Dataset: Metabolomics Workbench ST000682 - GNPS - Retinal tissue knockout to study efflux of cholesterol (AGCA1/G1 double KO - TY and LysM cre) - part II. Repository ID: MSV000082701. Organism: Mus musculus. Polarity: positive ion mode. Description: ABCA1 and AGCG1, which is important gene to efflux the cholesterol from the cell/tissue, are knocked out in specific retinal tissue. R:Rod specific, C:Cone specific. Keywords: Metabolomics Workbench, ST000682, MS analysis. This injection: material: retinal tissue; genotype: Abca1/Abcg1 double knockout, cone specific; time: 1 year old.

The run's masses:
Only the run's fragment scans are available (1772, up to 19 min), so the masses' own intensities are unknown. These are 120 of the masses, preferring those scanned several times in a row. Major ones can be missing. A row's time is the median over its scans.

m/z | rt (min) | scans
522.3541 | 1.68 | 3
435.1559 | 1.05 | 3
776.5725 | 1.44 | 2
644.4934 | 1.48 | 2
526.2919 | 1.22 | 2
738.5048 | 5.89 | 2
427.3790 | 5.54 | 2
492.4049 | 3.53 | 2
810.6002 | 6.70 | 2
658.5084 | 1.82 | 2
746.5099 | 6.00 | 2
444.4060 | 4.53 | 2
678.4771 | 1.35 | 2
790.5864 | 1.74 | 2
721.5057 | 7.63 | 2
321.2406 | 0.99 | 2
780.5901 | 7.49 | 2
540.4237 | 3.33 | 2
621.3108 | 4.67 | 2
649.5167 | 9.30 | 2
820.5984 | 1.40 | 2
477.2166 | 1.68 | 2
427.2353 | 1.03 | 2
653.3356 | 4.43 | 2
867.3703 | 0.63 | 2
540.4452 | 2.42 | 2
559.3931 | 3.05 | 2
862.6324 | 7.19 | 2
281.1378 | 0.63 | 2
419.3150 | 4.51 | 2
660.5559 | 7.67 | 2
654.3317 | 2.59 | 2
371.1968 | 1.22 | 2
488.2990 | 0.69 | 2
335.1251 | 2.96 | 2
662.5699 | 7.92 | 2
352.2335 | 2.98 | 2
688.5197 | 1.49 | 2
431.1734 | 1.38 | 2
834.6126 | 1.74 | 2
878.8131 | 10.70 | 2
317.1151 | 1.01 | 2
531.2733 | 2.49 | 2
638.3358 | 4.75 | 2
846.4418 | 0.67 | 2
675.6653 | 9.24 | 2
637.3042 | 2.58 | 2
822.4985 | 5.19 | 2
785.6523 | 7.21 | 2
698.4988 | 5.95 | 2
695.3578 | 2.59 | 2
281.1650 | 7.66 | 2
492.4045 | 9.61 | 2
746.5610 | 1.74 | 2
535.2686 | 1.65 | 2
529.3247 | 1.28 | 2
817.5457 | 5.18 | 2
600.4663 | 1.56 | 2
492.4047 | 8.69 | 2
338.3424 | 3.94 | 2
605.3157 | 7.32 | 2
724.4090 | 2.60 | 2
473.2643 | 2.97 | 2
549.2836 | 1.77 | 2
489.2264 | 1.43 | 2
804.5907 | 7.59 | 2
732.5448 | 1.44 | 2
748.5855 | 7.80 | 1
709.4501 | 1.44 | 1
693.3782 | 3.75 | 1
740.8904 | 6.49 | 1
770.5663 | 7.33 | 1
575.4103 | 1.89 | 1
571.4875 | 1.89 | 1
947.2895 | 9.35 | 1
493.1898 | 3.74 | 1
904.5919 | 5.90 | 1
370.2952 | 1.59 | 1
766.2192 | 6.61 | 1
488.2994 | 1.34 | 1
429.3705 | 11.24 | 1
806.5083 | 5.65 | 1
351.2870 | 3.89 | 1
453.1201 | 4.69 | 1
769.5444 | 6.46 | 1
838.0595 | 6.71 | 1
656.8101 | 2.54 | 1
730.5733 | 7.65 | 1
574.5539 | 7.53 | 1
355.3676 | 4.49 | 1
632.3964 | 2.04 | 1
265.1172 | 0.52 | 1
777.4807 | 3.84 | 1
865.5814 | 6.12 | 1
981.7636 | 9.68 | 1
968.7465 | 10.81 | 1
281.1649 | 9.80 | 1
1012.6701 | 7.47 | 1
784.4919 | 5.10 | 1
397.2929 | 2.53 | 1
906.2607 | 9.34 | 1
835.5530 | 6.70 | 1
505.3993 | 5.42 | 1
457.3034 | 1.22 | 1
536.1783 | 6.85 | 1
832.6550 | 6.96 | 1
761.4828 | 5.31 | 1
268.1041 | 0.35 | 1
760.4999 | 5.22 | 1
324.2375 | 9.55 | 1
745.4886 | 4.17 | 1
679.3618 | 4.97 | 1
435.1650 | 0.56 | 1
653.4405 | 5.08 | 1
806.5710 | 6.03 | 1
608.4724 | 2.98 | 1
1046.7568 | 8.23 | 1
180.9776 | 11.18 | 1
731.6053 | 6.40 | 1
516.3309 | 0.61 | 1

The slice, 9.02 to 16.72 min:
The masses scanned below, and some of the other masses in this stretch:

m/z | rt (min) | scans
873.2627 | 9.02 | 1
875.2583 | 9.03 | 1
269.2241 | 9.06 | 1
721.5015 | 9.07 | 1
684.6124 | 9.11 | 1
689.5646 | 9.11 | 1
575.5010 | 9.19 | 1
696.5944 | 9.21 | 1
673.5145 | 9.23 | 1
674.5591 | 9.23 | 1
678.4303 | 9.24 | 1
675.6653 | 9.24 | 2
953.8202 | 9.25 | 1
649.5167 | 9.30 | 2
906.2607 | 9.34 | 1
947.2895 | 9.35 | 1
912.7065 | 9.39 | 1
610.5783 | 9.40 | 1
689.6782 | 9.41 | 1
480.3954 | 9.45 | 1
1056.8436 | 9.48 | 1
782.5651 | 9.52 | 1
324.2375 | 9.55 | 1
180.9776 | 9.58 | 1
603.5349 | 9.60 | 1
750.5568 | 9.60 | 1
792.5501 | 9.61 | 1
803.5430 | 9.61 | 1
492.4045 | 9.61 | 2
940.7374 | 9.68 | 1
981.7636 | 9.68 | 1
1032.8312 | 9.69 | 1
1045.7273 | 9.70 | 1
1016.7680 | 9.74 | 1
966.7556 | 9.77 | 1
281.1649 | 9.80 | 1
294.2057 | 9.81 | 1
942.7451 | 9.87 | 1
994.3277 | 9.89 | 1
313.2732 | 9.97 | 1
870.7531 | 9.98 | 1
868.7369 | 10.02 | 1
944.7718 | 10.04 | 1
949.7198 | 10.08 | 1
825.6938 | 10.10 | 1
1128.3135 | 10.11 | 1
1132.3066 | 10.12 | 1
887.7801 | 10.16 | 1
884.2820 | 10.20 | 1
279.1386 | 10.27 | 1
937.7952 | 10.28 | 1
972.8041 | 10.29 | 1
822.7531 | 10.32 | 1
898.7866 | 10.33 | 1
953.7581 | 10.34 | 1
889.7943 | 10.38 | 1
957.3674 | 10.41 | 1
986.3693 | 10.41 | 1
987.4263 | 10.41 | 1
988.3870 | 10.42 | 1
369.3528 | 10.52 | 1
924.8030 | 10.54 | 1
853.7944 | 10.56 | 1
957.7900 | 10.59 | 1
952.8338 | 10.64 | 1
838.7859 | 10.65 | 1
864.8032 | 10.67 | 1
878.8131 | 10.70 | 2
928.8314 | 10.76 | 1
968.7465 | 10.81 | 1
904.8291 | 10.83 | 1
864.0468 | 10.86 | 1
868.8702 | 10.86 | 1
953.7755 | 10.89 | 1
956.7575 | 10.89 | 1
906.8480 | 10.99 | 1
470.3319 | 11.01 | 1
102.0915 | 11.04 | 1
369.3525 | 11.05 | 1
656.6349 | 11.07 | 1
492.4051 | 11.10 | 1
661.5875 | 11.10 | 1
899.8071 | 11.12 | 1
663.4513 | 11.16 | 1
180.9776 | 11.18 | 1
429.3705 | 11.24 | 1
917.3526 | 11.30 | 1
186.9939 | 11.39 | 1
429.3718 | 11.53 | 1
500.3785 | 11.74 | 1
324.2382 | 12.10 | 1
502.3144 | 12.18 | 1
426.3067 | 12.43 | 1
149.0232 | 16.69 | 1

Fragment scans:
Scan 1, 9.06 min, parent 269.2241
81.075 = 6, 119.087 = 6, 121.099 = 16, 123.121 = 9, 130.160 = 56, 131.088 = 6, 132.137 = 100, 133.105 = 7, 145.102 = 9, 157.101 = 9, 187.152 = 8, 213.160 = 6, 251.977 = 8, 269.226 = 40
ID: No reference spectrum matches. No confident formula. By mass alone: 130.160 C8H20N+.

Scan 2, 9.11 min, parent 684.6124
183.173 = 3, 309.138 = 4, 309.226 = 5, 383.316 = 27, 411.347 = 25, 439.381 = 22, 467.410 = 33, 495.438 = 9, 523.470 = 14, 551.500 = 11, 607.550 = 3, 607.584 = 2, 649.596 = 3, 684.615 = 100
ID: Assigned product ions: 523.470 C33H63O4+, 467.410 C29H55O4+, 411.347 C25H47O4+, 383.316 C23H43O4+. [M+NH4]+ of TG 38:0, C41H78O6 (rule-based lipid annotation).

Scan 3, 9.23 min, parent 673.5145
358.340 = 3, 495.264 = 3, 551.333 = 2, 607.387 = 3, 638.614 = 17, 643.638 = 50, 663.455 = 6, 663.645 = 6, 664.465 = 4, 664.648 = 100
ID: Likely inorganic or metal-containing ion. (p = 0.65)

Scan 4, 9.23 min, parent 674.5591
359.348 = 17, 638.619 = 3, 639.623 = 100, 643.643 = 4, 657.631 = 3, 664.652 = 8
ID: Likely inorganic or metal-containing ion. (p = 0.65)

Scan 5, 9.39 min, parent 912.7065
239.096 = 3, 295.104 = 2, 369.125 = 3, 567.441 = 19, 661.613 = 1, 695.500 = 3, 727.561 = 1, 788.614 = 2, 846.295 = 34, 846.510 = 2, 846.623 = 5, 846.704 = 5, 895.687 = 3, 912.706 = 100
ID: Level 3: TG 56:12 | C59H90O6 | [M+NH4]+. Only the total of carbons and double bonds is known.

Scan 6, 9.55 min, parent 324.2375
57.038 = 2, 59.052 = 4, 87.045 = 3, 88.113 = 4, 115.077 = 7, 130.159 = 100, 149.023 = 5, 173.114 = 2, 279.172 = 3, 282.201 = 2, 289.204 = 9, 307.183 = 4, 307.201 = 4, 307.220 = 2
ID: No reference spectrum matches. Tentative formulas, best first: C15H34NO6+, score 0.09. By mass alone: 130.159 C8H20N+.

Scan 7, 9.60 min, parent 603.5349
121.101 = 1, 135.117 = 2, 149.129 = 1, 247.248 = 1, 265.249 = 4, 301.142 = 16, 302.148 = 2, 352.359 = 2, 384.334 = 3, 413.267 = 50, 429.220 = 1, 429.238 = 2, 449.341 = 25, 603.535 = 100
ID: Best ion formula, uncertain: C39H71O4+.

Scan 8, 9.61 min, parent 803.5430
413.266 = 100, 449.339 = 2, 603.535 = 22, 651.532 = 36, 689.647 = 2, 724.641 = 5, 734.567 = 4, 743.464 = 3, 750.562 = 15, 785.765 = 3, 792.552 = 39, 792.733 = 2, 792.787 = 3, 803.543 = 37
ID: Composition C48H76NaO8+; not identified further. (p = 0.94)

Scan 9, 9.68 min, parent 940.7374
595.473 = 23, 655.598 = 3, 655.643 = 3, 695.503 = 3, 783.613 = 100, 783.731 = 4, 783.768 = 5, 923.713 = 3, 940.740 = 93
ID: Composition C61H98NO6+; not identified further. (p = 0.90)

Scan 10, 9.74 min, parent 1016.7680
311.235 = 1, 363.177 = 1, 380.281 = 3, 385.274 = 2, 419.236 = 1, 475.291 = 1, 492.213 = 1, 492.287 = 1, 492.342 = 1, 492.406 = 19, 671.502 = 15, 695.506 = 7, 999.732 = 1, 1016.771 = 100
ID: Fragments: 695.506 C47H67O4+, 671.502 C45H67O4+, 492.406 C30H54NO4+, 385.274 C25H37O3+, 380.281 C22H38NO4+. Best ion formula, uncertain: C67H102NO6+. (p = 0.71)

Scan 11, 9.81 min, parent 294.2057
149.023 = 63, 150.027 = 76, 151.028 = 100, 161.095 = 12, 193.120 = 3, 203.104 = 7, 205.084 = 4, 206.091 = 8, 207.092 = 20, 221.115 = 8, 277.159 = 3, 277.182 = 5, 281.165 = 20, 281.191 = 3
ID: Best ion formula, uncertain: C17H28NO3+.

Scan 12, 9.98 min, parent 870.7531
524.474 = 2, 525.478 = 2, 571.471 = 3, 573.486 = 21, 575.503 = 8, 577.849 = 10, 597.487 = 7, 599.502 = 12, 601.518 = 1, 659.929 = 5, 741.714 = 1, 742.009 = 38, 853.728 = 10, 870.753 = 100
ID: Assigned ions: 853.728 C55H97O6+, 599.502 C39H67O4+, 597.487 C39H65O4+, 575.503 C37H67O4+, 573.486 C37H65O4+, 571.471 C37H63O4+. Lipid: TG 52:5 (C55H96O6, [M+NH4]+).

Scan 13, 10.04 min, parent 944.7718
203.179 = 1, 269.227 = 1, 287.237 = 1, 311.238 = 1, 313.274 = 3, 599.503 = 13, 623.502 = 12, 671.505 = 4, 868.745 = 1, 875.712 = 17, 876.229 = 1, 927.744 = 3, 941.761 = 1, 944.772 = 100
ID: Level 3: TG 58:10 | C61H98O6 | [M+NH4]+.

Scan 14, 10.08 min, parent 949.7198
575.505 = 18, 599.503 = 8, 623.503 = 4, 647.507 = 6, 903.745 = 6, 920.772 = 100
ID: Best ion formula, uncertain: C61H98NaO6+. This ion alone may not settle the call. Some main peaks are unassigned, so the spectrum may be mixed.

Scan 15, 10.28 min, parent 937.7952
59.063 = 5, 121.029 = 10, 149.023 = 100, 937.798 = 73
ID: Composition C59H105N2O6+; not identified further. This ion alone may not settle the call. (p = 0.95)

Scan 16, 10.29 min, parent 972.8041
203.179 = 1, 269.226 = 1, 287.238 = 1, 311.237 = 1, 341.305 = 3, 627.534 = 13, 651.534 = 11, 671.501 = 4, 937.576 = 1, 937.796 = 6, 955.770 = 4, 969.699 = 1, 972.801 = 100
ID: Level 3: TG 60:10 | C63H102O6 | [M+NH4]+.

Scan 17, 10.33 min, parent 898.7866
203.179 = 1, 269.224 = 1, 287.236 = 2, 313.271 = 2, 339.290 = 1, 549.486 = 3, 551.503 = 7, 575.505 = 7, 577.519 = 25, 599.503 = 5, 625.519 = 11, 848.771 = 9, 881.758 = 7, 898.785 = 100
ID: Fragments: 881.758 C57H101O6+, 848.771 C53H102NO6+, 625.519 C41H69O4+, 577.519 C37H69O4+, 575.505 C37H67O4+, 551.503 C35H67O4+. Composition C57H104NO6+; not identified further. (p = 1.00)

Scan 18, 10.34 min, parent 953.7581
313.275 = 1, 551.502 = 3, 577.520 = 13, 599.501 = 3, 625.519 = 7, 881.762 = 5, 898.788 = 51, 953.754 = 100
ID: Composition C61H102NaO6+; not identified further. This ion alone may not settle the call.

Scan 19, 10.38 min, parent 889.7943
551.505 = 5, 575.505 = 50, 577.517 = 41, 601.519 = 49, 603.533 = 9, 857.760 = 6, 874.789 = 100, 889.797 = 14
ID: Best ion formula, uncertain: C55H105N2O6+. This ion alone may not settle the call. (p = 0.80)

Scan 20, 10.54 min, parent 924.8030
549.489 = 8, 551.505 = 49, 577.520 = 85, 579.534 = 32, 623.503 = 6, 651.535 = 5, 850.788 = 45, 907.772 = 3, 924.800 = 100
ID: Assigned ions: 579.534 C37H71O4+, 577.520 C37H69O4+, 551.505 C35H67O4+. Composition C59H106NO6+; not identified further. (p = 0.99)

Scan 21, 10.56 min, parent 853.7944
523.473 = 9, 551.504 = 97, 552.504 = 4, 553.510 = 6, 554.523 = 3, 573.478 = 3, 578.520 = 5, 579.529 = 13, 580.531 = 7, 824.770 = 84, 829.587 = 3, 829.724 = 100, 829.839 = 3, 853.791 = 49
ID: Fragment formulas: 824.770 C51H102NO6+, 551.504 C35H67O4+. Best ion formula, uncertain: C52H105N2O6+. (p = 0.65)

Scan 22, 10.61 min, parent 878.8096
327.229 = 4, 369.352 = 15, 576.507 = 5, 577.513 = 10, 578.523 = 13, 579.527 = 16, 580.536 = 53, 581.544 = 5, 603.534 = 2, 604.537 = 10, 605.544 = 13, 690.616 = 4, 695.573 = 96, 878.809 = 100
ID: Best ion formula, uncertain: C55H106NO6+. The selected precursor is its M+2 isotope peak.

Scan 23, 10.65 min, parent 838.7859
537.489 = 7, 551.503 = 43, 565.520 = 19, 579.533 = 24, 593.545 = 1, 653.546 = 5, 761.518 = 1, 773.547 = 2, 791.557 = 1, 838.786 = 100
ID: [M+NH4]+ of TG 49:0, C52H100O6 (rule-based lipid annotation).

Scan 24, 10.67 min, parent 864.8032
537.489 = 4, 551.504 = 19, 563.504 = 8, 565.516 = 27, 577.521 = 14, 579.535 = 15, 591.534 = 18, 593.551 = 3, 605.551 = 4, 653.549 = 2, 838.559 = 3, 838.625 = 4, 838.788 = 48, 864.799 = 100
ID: Assigned product ions: 838.788 C52H104NO6+, 565.516 C36H69O4+. Composition C54H106NO6+; not identified further. (p = 0.98)

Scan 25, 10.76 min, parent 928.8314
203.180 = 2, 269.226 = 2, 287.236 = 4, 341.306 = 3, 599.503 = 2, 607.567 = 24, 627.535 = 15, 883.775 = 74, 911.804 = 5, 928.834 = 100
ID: [M+NH4]+ of TG 56:4, C59H106O6 (rule-based lipid annotation).

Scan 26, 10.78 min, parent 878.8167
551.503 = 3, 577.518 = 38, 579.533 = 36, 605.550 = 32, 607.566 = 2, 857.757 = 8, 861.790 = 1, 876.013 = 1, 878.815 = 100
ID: Fragment formulas: 579.533 C37H71O4+, 577.518 C37H69O4+. [M+NH4]+ of TG 52:1, C55H104O6 (rule-based lipid annotation).

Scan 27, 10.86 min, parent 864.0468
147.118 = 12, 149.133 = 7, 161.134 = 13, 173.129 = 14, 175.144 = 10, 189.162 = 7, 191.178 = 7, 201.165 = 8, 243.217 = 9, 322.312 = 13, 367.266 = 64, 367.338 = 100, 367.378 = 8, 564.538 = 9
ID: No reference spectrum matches. No confident formula. By mass alone: 149.133 C11H17+.

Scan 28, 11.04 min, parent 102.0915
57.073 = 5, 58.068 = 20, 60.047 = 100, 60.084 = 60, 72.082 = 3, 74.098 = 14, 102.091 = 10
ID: Best ion formula, uncertain: C5H12NO+.

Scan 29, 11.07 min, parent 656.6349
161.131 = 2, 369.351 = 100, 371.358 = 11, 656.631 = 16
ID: CE 17:0, C44H78O2, [M+NH4]+; cholesteryl ester by its class-specific fragments.

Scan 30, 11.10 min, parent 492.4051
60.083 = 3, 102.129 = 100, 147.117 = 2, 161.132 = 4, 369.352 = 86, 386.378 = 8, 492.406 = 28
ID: Precursor ion composition C30H54NO4+; no structure assigned.

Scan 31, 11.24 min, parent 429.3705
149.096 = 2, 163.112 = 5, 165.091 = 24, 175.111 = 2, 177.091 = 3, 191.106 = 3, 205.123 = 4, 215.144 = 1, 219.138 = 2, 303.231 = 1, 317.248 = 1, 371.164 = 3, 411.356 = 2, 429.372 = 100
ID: Composition C29H49O2+; not identified further. (p = 0.98).
Chance of each structure for C29H48O2 [M+H]+:
26% Cc1c(C)c2c(c(C)c1O)CCC(C)(C=CCC(C)CCCC(C)CCCC(C)C)O2
74% not listed

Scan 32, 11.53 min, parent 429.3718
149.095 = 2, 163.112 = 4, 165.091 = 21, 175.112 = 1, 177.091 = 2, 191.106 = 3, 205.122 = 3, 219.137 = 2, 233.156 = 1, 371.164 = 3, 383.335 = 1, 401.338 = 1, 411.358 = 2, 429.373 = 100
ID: Peaks explained: 205.122 C13H17O2+, 165.091 C10H13O2+, 163.112 C11H15O+. Composition C29H49O2+; not identified further. (p = 0.99)

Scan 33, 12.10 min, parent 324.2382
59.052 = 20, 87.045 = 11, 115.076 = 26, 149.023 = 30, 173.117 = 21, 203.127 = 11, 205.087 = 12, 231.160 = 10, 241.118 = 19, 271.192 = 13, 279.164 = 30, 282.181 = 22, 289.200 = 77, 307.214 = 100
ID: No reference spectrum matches. No confident formula. Losses from the precursor: H2O + NH3 to 289.200. By mass alone: 115.076 C6H11O2+, 87.045 C4H7O2+.

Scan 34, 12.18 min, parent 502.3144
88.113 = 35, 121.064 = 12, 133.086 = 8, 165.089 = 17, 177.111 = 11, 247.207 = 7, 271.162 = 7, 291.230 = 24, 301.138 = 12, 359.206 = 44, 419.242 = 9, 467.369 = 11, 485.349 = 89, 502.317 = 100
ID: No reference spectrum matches. No confident formula. By mass alone: 133.086 C6H13O3+, 88.113 C5H14N+.

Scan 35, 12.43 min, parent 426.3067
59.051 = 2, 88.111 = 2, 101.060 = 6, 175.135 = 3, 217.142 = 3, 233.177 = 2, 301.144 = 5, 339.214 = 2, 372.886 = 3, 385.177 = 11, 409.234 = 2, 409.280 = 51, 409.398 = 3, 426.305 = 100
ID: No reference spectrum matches. No confident formula. Losses from the precursor: NH3 to 409.280. By mass alone: 101.060 C5H9O2+.

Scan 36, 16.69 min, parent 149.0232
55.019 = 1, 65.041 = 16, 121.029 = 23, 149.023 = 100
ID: Composition C8H5O3+; not identified further. (p = 1.00)

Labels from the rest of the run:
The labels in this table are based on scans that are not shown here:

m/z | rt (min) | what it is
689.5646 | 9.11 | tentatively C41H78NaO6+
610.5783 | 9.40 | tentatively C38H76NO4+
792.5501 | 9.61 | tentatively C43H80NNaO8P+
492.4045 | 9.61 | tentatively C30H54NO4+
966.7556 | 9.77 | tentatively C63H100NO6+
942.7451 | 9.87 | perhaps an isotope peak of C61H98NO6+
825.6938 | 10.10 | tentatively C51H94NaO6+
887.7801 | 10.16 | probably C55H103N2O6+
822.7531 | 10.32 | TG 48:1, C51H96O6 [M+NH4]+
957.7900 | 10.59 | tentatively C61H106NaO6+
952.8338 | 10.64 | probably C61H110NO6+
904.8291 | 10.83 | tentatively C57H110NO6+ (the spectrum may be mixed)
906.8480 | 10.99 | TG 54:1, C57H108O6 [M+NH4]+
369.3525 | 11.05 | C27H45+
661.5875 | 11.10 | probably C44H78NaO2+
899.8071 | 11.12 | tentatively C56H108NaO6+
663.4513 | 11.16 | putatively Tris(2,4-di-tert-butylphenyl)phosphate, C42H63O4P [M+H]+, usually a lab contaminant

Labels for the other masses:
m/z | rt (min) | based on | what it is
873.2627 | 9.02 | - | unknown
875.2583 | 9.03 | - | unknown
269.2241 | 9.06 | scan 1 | unknown
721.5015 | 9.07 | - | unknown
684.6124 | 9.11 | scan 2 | TG 38:0, C41H78O6 [M+NH4]+
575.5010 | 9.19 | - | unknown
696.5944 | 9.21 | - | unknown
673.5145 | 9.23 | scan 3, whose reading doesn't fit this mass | unknown
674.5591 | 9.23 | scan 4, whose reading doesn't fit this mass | unknown
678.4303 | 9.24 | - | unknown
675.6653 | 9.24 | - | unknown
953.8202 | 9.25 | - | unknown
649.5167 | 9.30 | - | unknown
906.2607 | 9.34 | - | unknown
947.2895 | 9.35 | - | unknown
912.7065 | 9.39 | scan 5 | TG 56:12, C59H90O6 [M+NH4]+
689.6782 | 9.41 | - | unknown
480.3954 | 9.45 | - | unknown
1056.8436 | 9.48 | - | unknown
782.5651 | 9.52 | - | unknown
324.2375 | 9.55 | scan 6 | unknown
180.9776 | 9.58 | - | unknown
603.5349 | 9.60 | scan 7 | tentatively C39H71O4+
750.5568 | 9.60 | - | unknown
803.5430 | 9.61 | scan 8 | C48H76NaO8+
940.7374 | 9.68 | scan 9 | C61H98NO6+
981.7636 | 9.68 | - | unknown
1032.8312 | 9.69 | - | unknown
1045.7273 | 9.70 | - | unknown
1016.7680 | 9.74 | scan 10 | tentatively C67H102NO6+
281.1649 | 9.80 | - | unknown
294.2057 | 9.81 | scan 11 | tentatively C17H28NO3+
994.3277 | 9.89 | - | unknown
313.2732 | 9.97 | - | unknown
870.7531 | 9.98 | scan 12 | TG 52:5, C55H96O6 [M+NH4]+
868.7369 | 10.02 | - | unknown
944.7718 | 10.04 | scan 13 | TG 58:10, C61H98O6 [M+NH4]+
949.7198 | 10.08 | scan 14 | tentatively C61H98NaO6+ (the spectrum may be mixed)
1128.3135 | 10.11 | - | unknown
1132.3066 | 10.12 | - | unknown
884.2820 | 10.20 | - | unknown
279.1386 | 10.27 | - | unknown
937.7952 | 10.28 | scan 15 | probably C59H105N2O6+
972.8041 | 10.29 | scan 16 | TG 60:10, C63H102O6 [M+NH4]+
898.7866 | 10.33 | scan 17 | C57H104NO6+
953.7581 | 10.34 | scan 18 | probably C61H102NaO6+
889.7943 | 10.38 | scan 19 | tentatively C55H105N2O6+
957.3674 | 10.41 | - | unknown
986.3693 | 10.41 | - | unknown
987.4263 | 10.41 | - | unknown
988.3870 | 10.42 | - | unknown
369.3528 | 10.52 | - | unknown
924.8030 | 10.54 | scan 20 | C59H106NO6+
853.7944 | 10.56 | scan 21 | tentatively C52H105N2O6+
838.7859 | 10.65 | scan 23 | TG 49:0, C52H100O6 [M+NH4]+
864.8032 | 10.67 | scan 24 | C54H106NO6+
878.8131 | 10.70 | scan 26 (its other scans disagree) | TG 52:1, C55H104O6 [M+NH4]+
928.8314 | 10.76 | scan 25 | TG 56:4, C59H106O6 [M+NH4]+
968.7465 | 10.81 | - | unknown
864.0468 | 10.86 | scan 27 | unknown
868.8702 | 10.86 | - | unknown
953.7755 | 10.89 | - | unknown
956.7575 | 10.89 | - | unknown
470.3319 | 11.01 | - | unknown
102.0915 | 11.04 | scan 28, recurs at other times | tentatively C5H12NO+ (perhaps background, or a peak's tail)
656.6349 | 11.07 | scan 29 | CE 17:0, C44H78O2 [M+NH4]+
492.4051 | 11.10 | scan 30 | C30H54NO4+
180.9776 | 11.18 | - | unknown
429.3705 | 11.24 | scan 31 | C29H49O2+
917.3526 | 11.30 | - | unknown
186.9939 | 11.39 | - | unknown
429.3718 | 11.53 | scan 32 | C29H49O2+
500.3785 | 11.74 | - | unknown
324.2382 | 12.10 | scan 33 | unknown
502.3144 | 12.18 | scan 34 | unknown
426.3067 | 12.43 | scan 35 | unknown
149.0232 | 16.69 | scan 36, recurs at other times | C8H5O3+ (perhaps background, or a peak's tail)